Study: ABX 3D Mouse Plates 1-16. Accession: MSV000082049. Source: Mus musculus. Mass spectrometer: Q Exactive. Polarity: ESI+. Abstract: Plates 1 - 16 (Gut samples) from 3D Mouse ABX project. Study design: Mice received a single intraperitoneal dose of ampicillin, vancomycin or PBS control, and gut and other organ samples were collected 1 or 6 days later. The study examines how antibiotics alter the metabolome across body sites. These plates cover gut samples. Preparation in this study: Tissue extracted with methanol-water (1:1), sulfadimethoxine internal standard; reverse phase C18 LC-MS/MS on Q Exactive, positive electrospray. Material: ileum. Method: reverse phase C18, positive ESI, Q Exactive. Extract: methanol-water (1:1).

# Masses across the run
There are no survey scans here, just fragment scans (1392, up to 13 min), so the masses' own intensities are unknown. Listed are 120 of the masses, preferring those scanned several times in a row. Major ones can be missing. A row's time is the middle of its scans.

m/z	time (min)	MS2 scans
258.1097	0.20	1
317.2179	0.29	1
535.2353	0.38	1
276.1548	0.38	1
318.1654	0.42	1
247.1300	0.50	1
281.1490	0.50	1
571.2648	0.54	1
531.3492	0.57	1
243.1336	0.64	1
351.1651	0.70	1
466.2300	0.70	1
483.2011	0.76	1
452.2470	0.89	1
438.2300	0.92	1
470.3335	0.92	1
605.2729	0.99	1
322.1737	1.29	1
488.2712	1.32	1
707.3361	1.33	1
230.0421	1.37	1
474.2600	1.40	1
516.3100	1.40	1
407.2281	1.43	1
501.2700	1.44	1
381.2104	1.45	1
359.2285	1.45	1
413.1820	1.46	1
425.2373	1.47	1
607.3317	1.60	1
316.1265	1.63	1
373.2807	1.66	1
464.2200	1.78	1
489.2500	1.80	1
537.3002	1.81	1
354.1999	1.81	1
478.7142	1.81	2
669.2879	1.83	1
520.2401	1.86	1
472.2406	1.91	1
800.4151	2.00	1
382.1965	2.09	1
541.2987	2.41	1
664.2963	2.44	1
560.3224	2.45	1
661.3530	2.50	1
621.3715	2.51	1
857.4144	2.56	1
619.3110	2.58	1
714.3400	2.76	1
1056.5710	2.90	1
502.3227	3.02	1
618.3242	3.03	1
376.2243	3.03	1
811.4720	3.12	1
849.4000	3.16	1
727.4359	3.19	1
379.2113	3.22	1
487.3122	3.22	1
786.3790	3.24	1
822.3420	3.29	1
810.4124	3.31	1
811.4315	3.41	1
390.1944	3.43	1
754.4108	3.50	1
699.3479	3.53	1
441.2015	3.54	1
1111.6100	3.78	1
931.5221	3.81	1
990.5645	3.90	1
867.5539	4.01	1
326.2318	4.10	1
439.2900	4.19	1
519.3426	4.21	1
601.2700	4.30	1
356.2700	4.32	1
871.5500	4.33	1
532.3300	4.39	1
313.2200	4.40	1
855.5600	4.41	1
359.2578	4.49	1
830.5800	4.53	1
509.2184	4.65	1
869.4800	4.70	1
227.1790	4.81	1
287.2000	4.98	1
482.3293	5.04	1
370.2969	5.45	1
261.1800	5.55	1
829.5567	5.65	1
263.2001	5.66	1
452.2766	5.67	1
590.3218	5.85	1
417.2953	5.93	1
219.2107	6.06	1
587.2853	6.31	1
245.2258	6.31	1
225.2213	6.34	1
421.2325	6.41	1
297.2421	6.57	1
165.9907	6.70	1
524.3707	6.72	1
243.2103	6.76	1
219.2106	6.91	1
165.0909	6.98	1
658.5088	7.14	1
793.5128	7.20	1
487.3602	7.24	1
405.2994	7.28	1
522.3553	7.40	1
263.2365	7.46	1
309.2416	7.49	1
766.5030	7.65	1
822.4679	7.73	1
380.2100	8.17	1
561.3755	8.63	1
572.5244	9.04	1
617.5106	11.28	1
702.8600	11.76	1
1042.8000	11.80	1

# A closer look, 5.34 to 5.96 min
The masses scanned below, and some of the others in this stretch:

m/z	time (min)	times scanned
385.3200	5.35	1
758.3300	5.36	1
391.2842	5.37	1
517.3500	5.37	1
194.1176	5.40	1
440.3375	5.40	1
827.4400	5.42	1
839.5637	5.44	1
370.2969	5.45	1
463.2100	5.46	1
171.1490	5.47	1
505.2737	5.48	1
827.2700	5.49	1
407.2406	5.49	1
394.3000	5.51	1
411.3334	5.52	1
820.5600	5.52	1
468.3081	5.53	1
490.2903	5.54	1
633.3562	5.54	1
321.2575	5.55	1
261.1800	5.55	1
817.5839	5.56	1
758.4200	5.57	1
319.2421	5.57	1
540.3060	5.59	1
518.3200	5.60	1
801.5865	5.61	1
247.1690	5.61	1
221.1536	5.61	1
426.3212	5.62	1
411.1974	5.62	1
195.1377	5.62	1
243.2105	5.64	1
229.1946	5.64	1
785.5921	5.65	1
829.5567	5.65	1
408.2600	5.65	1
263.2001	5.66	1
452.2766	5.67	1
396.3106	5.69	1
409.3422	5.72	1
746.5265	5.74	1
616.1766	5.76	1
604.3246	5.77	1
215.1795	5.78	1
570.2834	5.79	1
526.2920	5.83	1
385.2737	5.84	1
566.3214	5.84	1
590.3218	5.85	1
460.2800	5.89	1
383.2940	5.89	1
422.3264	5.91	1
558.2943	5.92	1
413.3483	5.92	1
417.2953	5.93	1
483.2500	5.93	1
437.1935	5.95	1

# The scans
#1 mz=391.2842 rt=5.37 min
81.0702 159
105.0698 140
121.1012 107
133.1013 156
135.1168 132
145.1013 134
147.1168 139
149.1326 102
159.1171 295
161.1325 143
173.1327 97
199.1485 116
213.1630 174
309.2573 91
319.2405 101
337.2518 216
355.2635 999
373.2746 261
Ion C24H39O4+, likely [M+H]+ of C24H38O4; structure open. Class: Steroids and steroid derivatives.
Possible structures for C24H38O4 [M+H]+ (probability):
CC(CCC(=O)O)C1CCC2C3CC(=O)C4CC(O)CCC4(C)C3CCC12C 0.09
3beta,7beta-Dihydroxychol-5-en-24-oic Acid, CC(CCC(=O)O)C1CCC2C3C(O)C=C4CC(O)CCC4(C)C3CCC12C 0.05
other 0.86
Assigned peaks:
373.2746 = C24H37O3+ (H2O lost)
355.2635 = C24H35O2+ (2 H2O lost)
337.2518 = C24H33O+ (3 H2O lost)
309.2573 = C23H33+
213.1630 = C16H21+
199.1485 = C15H19+
173.1327 = C13H17+
161.1325 = C12H17+
159.1171 = C12H15+
149.1326 = C11H17+
147.1168 = C11H15+
145.1013 = C11H13+
135.1168 = C10H15+
133.1013 = C10H13+
121.1012 = C9H13+
105.0698 = C8H9+
81.0702 = C6H9+

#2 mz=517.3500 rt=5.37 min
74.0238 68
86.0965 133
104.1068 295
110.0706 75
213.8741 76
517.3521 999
Fragments with one fitting formula: 104.1068 C5H14NO+, 86.0965 C5H12N+, 74.0238 C2H4NO2+. Often a marker: 104.1068 (choline), 86.0965 (leucine or isoleucine immonium); isomers are possible.

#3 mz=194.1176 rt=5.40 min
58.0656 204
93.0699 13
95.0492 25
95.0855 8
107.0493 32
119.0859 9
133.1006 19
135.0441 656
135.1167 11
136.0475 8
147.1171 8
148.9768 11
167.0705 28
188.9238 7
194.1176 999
[M]+ of C11H16NO2; best candidate, uncertain: (4-carboxyphenyl)methyl-trimethylazanium, C[N+](C)(C)Cc1ccc(C(=O)O)cc1.
Possible structures for C11H16NO2 [M]+ (probability):
(4-carboxyphenyl)methyl-trimethylazanium, C[N+](C)(C)Cc1ccc(C(=O)O)cc1 0.57
(3-carboxyphenyl)methyl-trimethylazanium, C[N+](C)(C)Cc1cccc(C(=O)O)c1 0.06
other 0.37
Assigned peaks:
194.1176 = C11H16NO2+ (precursor)
135.0441 = C8H7O2+ (C3H9N lost)
107.0493 = C7H7O+ (C4H9NO lost)
58.0656 = C3H8N+

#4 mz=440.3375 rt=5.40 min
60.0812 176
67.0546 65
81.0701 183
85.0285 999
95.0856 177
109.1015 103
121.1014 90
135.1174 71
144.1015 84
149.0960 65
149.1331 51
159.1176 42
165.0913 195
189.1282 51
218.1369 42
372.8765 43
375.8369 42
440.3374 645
CAR 18:2;O, C25H45NO5, [M+H]+; acylcarnitine by its class-specific fragments.
Assigned peaks:
440.3374 = C25H46NO5+ (precursor)
189.1282 = C13H17O+
165.0913 = C10H13O2+
159.1176 = C12H15+
149.1331 = C11H17+
149.0960 = C10H13O+
144.1015 = C7H14NO2+
135.1174 = C10H15+
121.1014 = C9H13+
109.1015 = C8H13+
95.0856 = C7H11+
85.0285 = C4H5O2+
81.0701 = C6H9+
67.0546 = C5H7+
60.0812 = C3H10N+

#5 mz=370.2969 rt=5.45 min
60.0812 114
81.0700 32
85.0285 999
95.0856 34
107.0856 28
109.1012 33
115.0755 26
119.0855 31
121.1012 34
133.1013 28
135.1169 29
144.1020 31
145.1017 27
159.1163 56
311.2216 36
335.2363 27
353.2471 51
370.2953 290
Ion C21H40NO4+, likely [M]+ of C21H40NO4; structure open. Class: Fatty Acyls.
Assigned peaks:
370.2953 = C21H40NO4+ (precursor)
159.1163 = C12H15+
85.0285 = C4H5O2+
60.0812 = C3H10N+

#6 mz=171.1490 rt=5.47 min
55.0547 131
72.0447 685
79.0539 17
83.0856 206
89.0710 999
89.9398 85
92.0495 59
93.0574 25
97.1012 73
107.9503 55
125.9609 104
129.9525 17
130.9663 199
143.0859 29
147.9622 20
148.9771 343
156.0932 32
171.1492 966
Ion C9H19N2O+, likely [M+H]+ of C9H18N2O; structure open.
Possible structures for C9H18N2O [M+H]+ (probability):
3-Cyclohexyl-1,1-dimethylurea, CN(C)C(=O)NC1CCCCC1 0.28
other 0.72
Assigned peaks:
171.1492 = C9H19N2O+ (precursor)
97.1012 = C7H13+ (C2H6N2O lost)
92.0495 = C6H6N+
89.0710 = C3H9N2O+ (C6H10 lost)
83.0856 = C6H11+ (C3H8N2O lost)
72.0447 = C3H6NO+ (C6H13N lost)
55.0547 = C4H7+

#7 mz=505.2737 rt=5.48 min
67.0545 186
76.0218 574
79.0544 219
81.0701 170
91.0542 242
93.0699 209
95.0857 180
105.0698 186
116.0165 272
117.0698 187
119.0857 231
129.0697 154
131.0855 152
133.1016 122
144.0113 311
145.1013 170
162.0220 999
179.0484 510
Tentative composition C27H41N2O5S+.
Assigned peaks:
162.0220 = C5H8NO3S+
145.1013 = C11H13+
144.0113 = C5H6NO2S+
133.1016 = C10H13+
131.0855 = C10H11+
129.0697 = C10H9+
119.0857 = C9H11+
117.0698 = C9H9+
116.0165 = C4H6NOS+
105.0698 = C8H9+
95.0857 = C7H11+
93.0699 = C7H9+
91.0542 = C7H7+
81.0701 = C6H9+
79.0544 = C6H7+
76.0218 = C2H6NS+
67.0545 = C5H7+

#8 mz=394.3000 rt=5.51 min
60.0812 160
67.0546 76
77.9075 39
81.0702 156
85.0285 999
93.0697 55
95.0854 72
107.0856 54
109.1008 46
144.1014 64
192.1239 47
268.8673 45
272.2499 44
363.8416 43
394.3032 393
Fragments with one fitting formula: 107.0856 C8H11+, 95.0854 C7H11+, 93.0697 C7H9+, 85.0285 C4H5O2+, 81.0702 C6H9+, 67.0546 C5H7+, 60.0812 C3H10N+. Often a marker: 85.0285 (the acylcarnitine marker); isomers are possible.

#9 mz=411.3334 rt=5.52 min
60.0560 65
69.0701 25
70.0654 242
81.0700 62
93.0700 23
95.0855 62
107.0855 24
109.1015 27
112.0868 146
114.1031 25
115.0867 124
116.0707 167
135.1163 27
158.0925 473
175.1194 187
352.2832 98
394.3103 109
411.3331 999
Tentatively the lipid FA 16:1 amide of arginine (C22H42N4O3, [M+H]+).
Assigned peaks:
411.3331 = C22H43N4O3+ (precursor)
175.1194 = C6H15N4O2+
158.0925 = C6H12N3O2+
135.1163 = C10H15+
116.0707 = C5H10NO2+
115.0867 = C5H11N2O+
114.1031 = C5H12N3+
112.0868 = C5H10N3+
109.1015 = C8H13+
107.0855 = C8H11+
95.0855 = C7H11+
93.0700 = C7H9+
81.0700 = C6H9+
70.0654 = C4H8N+
69.0701 = C5H9+

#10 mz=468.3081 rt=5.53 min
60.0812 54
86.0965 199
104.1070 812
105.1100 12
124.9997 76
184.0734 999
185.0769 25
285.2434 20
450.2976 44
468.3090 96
[M+H]+ of LPC 14:0, C22H46NO7P (rule-based lipid annotation).
Assigned peaks:
468.3090 = C22H47NO7P+ (precursor)
450.2976 = C22H45NO6P+ (H2O lost)
184.0734 = C5H15NO4P+
124.9997 = C2H6O4P+
104.1070 = C5H14NO+
86.0965 = C5H12N+
60.0812 = C3H10N+

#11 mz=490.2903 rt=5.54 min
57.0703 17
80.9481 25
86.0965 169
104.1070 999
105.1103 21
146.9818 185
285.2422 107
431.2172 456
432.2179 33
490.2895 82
Elutes with scan 10, and together they fit one molecule, C22H46NO7P, as [M+H]+ there and [M+Na]+ here. Lipid LPC 14:0 (C22H46NO7P, [M+Na]+), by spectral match. The spectrum gives chain length, not branching or attachment site. (lysophosphatidylcholine).
Assigned peaks:
490.2895 = C22H46NNaO7P+ (precursor)
431.2172 = C19H37NaO7P+ (C3H9N lost)
285.2422 = C17H33O3+
146.9818 = C2H5NaO4P+
104.1070 = C5H14NO+
86.0965 = C5H12N+

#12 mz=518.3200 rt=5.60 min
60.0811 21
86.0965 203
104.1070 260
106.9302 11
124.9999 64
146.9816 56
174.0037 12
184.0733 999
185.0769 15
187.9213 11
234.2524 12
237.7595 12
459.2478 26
Composition C24H50NNaO7P+; not identified further. Class: Glycerophospholipids. Another ion of the same compound would help confirm this.
Assigned peaks:
146.9816 = C2H5NaO4P+
104.1070 = C5H14NO+
86.0965 = C5H12N+

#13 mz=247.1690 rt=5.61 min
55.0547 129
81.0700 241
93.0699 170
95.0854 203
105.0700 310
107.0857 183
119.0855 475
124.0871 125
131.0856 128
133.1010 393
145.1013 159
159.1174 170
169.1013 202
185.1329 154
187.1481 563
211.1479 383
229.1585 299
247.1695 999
Composition C16H23O2+; not identified further.
Assigned peaks:
247.1695 = C16H23O2+ (precursor)
229.1585 = C16H21O+ (H2O lost)
211.1479 = C16H19+ (2 H2O lost)
187.1481 = C14H19+ (C2H4O2 lost)
185.1329 = C14H17+ (C2H6O2 lost)
169.1013 = C13H13+
159.1174 = C12H15+ (C4H8O2 lost)
145.1013 = C11H13+
133.1010 = C10H13+
131.0856 = C10H11+
119.0855 = C9H11+
107.0857 = C8H11+
105.0700 = C8H9+
95.0854 = C7H11+
93.0699 = C7H9+
81.0700 = C6H9+
55.0547 = C4H7+

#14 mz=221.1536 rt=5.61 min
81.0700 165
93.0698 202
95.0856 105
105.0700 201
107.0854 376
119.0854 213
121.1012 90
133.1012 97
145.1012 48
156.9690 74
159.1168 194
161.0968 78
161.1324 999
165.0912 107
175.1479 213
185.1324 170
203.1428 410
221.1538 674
Ion C14H21O2+, likely [M+H]+ of C14H20O2; structure open.
Assigned peaks:
221.1538 = C14H21O2+ (precursor)
203.1428 = C14H19O+ (H2O lost)
185.1324 = C14H17+ (2 H2O lost)
175.1479 = C13H19+ (CH2O2 lost)
165.0912 = C10H13O2+ (C4H8 lost)
161.1324 = C12H17+ (C2H4O2 lost)
161.0968 = C11H13O+ (C3H8O lost)
159.1168 = C12H15+ (C2H6O2 lost)
145.1012 = C11H13+ (C3H8O2 lost)
133.1012 = C10H13+ (C4H8O2 lost)
121.1012 = C9H13+
119.0854 = C9H11+
107.0854 = C8H11+
105.0700 = C8H9+
95.0856 = C7H11+
93.0698 = C7H9+
81.0700 = C6H9+

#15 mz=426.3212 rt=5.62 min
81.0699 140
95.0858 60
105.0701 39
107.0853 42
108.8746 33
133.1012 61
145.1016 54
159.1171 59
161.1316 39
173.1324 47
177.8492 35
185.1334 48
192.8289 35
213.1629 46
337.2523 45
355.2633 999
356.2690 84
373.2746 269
Formula C24H40O5, ion [M+NH4]+. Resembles cholic acid (CC(CCC(=O)O)C1CCC2C3C(O)CC4CC(O)CCC4(C)C3CC(O)C12C) but not peak for peak; possibly an isomer.
Assigned peaks:
373.2746 = C24H37O3+ (2 H2O + NH3 lost)
355.2633 = C24H35O2+
337.2523 = C24H33O+
213.1629 = C16H21+
185.1334 = C14H17+
173.1324 = C13H17+
161.1316 = C12H17+
159.1171 = C12H15+
145.1016 = C11H13+
133.1012 = C10H13+
107.0853 = C8H11+
105.0701 = C8H9+
95.0858 = C7H11+
81.0699 = C6H9+

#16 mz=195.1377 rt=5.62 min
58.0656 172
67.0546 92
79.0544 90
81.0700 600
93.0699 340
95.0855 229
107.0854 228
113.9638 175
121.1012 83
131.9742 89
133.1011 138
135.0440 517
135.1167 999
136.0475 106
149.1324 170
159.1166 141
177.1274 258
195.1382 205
Composition C12H19O2+; not identified further.
Assigned peaks:
195.1382 = C12H19O2+ (precursor)
177.1274 = C12H17O+ (H2O lost)
159.1166 = C12H15+ (2 H2O lost)
149.1324 = C11H17+ (CH2O2 lost)
135.1167 = C10H15+ (C2H4O2 lost)
133.1011 = C10H13+ (C2H6O2 lost)
121.1012 = C9H13+ (C3H6O2 lost)
107.0854 = C8H11+ (C4H8O2 lost)
95.0855 = C7H11+
93.0699 = C7H9+
81.0700 = C6H9+
79.0544 = C6H7+
67.0546 = C5H7+

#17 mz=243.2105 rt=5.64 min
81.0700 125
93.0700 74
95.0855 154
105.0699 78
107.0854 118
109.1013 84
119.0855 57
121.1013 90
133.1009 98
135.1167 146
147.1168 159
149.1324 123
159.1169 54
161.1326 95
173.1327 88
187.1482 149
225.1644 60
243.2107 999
Composition C18H27+; not identified further.
Assigned peaks:
243.2107 = C18H27+ (precursor)
187.1482 = C14H19+ (C4H8 lost)
173.1327 = C13H17+ (C5H10 lost)
161.1326 = C12H17+ (C6H10 lost)
159.1169 = C12H15+ (C6H12 lost)
149.1324 = C11H17+ (C7H10 lost)
147.1168 = C11H15+ (C7H12 lost)
135.1167 = C10H15+
133.1009 = C10H13+
121.1013 = C9H13+
119.0855 = C9H11+
109.1013 = C8H13+
107.0854 = C8H11+
105.0699 = C8H9+
95.0855 = C7H11+
93.0700 = C7H9+
81.0700 = C6H9+

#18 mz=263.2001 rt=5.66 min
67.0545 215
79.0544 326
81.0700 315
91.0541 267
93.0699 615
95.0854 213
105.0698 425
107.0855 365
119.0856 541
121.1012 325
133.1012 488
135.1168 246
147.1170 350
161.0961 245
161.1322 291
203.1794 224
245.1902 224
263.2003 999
Composition C17H27O2+; not identified further.
Assigned peaks:
263.2003 = C17H27O2+ (precursor)
245.1902 = C17H25O+ (H2O lost)
203.1794 = C15H23+ (C2H4O2 lost)
161.1322 = C12H17+
161.0961 = C11H13O+
147.1170 = C11H15+
135.1168 = C10H15+
133.1012 = C10H13+
121.1012 = C9H13+
119.0856 = C9H11+
107.0855 = C8H11+
105.0698 = C8H9+
95.0854 = C7H11+
93.0699 = C7H9+
91.0541 = C7H7+
81.0700 = C6H9+
79.0544 = C6H7+
67.0545 = C5H7+

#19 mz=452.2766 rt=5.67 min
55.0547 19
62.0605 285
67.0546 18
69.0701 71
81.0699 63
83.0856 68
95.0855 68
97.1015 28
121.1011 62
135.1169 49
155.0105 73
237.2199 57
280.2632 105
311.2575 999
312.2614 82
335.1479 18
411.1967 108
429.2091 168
lysophosphatidylethanolamine; LPE 16:1; C21H42NO7P; [M+H]+.
Assigned peaks:
311.2575 = C19H35O3+
280.2632 = C18H34NO+
155.0105 = C3H8O5P+
135.1169 = C10H15+
121.1011 = C9H13+
95.0855 = C7H11+
83.0856 = C6H11+
81.0699 = C6H9+
69.0701 = C5H9+
62.0605 = C2H8NO+

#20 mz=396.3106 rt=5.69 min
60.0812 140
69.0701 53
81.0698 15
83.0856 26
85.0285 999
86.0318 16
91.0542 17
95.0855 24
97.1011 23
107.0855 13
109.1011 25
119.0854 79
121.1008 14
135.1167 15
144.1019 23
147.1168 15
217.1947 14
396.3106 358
Composition C23H42NO4+; not identified further. Class: Fatty Acyls.
Assigned peaks:
396.3106 = C23H42NO4+ (precursor)
119.0854 = C9H11+
85.0285 = C4H5O2+
69.0701 = C5H9+
60.0812 = C3H10N+

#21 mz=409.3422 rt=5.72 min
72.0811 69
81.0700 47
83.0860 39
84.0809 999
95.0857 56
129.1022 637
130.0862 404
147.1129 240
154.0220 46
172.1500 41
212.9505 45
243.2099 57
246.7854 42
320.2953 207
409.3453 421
Ion C24H45N2O3+, likely [M+H]+ of C24H44N2O3; structure open. Class: Carboxylic acids and derivatives.
Assigned peaks:
409.3453 = C24H45N2O3+ (precursor)
320.2953 = C21H38NO+ (C3H7NO2 lost)
147.1129 = C6H15N2O2+
130.0862 = C6H12NO2+
95.0857 = C7H11+
84.0809 = C5H10N+
81.0700 = C6H9+
72.0811 = C4H10N+

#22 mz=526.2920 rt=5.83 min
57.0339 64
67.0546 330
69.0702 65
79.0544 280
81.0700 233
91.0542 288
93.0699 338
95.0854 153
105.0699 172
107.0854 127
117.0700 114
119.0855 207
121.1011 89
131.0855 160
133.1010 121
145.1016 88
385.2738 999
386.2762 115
lysophosphatidylethanolamine; LPE 22:6; C27H44NO7P; [M+H]+.
Assigned peaks:
385.2738 = C25H37O3+
145.1016 = C11H13+
133.1010 = C10H13+
131.0855 = C10H11+
121.1011 = C9H13+
119.0855 = C9H11+
117.0700 = C9H9+
107.0854 = C8H11+
105.0699 = C8H9+
95.0854 = C7H11+
93.0699 = C7H9+
91.0542 = C7H7+
81.0700 = C6H9+
79.0544 = C6H7+
69.0702 = C5H9+
67.0546 = C5H7+
57.0339 = C3H5O+

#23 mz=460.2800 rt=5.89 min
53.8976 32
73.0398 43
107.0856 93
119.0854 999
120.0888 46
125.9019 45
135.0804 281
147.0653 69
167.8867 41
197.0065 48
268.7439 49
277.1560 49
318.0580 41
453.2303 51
Fragments with one fitting formula: 147.0653 C6H11O4+, 135.0804 C9H11O+, 119.0854 C9H11+, 107.0856 C8H11+. Formula candidates: C25H38N3O5+ 0.39.

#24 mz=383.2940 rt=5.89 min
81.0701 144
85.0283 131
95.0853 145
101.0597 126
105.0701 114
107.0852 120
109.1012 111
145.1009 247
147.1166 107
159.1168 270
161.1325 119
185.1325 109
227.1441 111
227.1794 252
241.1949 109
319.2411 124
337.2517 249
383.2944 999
Ion C26H39O2+, likely [M+H-2H2O]+ of C26H42O4; structure open.
Possible structures for C26H42O4 [M+H-2H2O]+ (probability):
CCOC(=O)CCC(C)C1CCC2C3C(O)CC4=CC(O)CCC4(C)C3CCC12C (in silico) 0.15
other 0.85
Assigned peaks:
383.2944 = C26H39O2+ (precursor)
337.2517 = C24H33O+ (C2H6O lost)
319.2411 = C24H31+
241.1949 = C18H25+
227.1794 = C17H23+
185.1325 = C14H17+
161.1325 = C12H17+
159.1168 = C12H15+
147.1166 = C11H15+
145.1009 = C11H13+
109.1012 = C8H13+
107.0852 = C8H11+
105.0701 = C8H9+
101.0597 = C5H9O2+
95.0853 = C7H11+
85.0283 = C4H5O2+
81.0701 = C6H9+

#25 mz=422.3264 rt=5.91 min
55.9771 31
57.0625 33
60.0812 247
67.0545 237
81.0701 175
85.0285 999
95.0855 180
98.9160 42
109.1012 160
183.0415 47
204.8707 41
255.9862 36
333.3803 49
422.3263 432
Composition C25H44NO4+; not identified further.
Assigned peaks:
422.3263 = C25H44NO4+ (precursor)
109.1012 = C8H13+
95.0855 = C7H11+
85.0285 = C4H5O2+
81.0701 = C6H9+
67.0545 = C5H7+
60.0812 = C3H10N+

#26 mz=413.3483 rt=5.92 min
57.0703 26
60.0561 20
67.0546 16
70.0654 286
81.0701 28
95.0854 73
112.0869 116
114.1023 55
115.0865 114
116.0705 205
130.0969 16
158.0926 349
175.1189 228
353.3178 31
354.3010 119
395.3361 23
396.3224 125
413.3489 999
[M+H]+, C22H44N4O3, CCCCCCCCCCCCCCCC(=O)NC(CCCNC(=N)N)C(=O)O, C16:0 N-Acyl Arginine [level 2] The spectrum does not place double bonds or branches.
Assigned peaks:
413.3489 = C22H45N4O3+ (precursor)
396.3224 = C22H42N3O3+ (NH3 lost)
354.3010 = C21H40NO3+ (CH5N3 lost)
175.1189 = C6H15N4O2+
158.0926 = C6H12N3O2+
130.0969 = C5H12N3O+
116.0705 = C5H10NO2+
115.0865 = C5H11N2O+
114.1023 = C5H12N3+
112.0869 = C5H10N3+
95.0854 = C7H11+
81.0701 = C6H9+
70.0654 = C4H8N+
67.0546 = C5H7+
57.0703 = C4H9+

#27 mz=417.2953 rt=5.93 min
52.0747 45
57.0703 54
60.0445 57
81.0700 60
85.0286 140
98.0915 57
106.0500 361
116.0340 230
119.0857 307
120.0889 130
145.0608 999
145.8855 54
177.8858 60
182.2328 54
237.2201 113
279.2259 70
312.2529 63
Ion C21H41N2O6+, likely [M+H]+ of C21H40N2O6; structure open. Class: Carboxylic acids and derivatives.
Possible structures for C21H40N2O6 [M+H]+ (probability):
CCCCCCCCCCCCCC(O)CC(=O)NCC(=O)NC(CO)C(=O)O (in silico) 0.14
CC(C)CCCCCCCCCCC(O)CC(=O)NCC(=O)NC(CO)C(=O)O (in silico) 0.06
other 0.80
Assigned peaks:
312.2529 = C18H34NO3+
145.0608 = C5H9N2O3+
119.0857 = C9H11+
116.0340 = C4H6NO3+
106.0500 = C3H8NO3+
85.0286 = C4H5O2+
81.0700 = C6H9+
60.0445 = C2H6NO+
57.0703 = C4H9+

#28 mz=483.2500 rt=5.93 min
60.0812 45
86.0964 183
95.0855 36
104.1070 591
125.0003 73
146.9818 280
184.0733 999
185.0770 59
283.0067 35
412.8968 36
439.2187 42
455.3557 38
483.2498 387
Fragments with one fitting formula: 104.1070 C5H14NO+, 86.0964 C5H12N+. Often a marker: 104.1070 (choline); isomers are possible.

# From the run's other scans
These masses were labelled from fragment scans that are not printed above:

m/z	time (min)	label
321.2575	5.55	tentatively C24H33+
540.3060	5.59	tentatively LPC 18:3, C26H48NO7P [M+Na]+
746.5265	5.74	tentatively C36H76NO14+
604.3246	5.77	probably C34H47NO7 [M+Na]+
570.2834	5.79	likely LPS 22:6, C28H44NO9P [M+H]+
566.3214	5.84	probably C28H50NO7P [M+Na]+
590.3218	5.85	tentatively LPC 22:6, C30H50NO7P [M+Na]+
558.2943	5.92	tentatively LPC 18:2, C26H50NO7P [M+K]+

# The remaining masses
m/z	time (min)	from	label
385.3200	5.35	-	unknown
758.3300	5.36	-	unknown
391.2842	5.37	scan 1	probably C24H38O4 [M+H]+
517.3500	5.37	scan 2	unknown
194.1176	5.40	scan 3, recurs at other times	tentatively (4-carboxyphenyl)methyl-trimethylazanium, C11H16NO2 [M]+, usually a lab contaminant (perhaps background, or a peak's tail)
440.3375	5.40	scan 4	CAR 18:2;O, C25H45NO5 [M+H]+
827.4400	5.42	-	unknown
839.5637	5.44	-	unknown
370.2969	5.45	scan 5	probably C21H40NO4 [M]+
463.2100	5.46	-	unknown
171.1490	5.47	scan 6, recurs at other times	probably C9H18N2O [M+H]+ (perhaps background, or a peak's tail)
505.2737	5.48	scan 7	tentatively C27H41N2O5S+
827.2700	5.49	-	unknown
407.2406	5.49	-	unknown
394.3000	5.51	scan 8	unknown
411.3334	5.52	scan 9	tentatively FA 16:1 amide of arginine, C22H42N4O3 [M+H]+
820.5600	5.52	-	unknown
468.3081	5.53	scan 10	LPC 14:0, C22H46NO7P [M+H]+
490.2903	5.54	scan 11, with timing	probably [M+Na]+ of the molecule that gives 468.3081 (LPC 14:0)
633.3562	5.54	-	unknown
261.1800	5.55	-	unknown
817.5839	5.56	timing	probably [2M+H]+ of the molecule that gives 426.3212 (tentatively cholic acid or an isomer)
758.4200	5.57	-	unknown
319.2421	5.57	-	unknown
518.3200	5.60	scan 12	probably C24H50NNaO7P+
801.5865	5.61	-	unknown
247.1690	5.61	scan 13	C16H23O2+
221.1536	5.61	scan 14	probably C14H20O2 [M+H]+
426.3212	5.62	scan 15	tentatively cholic acid or an isomer, C24H40O5 [M+NH4]+
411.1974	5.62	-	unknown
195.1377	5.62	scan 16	C12H19O2+
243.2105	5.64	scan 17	C18H27+
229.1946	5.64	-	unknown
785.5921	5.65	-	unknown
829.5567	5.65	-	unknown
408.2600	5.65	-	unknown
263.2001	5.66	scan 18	C17H27O2+
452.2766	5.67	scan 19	LPE 16:1, C21H42NO7P [M+H]+
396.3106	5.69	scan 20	C23H42NO4+
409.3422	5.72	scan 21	probably C24H44N2O3 [M+H]+
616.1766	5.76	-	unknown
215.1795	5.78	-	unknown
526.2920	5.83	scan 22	LPE 22:6, C27H44NO7P [M+H]+
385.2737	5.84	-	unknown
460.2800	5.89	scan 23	unknown
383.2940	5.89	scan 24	probably C26H42O4 [M+H-2H2O]+
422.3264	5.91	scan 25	C25H44NO4+
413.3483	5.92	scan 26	putatively C16:0 N-Acyl Arginine or an isomer, C22H44N4O3 [M+H]+
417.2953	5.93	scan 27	probably C21H40N2O6 [M+H]+
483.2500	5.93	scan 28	unknown
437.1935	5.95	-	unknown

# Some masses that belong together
- At 5.53 min, 2 masses probably come from one molecule, LPC 14:0 (C22H46NO7P): 468.3081 [M+H]+ and 490.2903 [M+Na]+.
- At 5.62 min, 2 masses probably come from one molecule, tentatively cholic acid or an isomer (C24H40O5): 426.3212 [M+NH4]+ and 817.5839 [2M+H]+.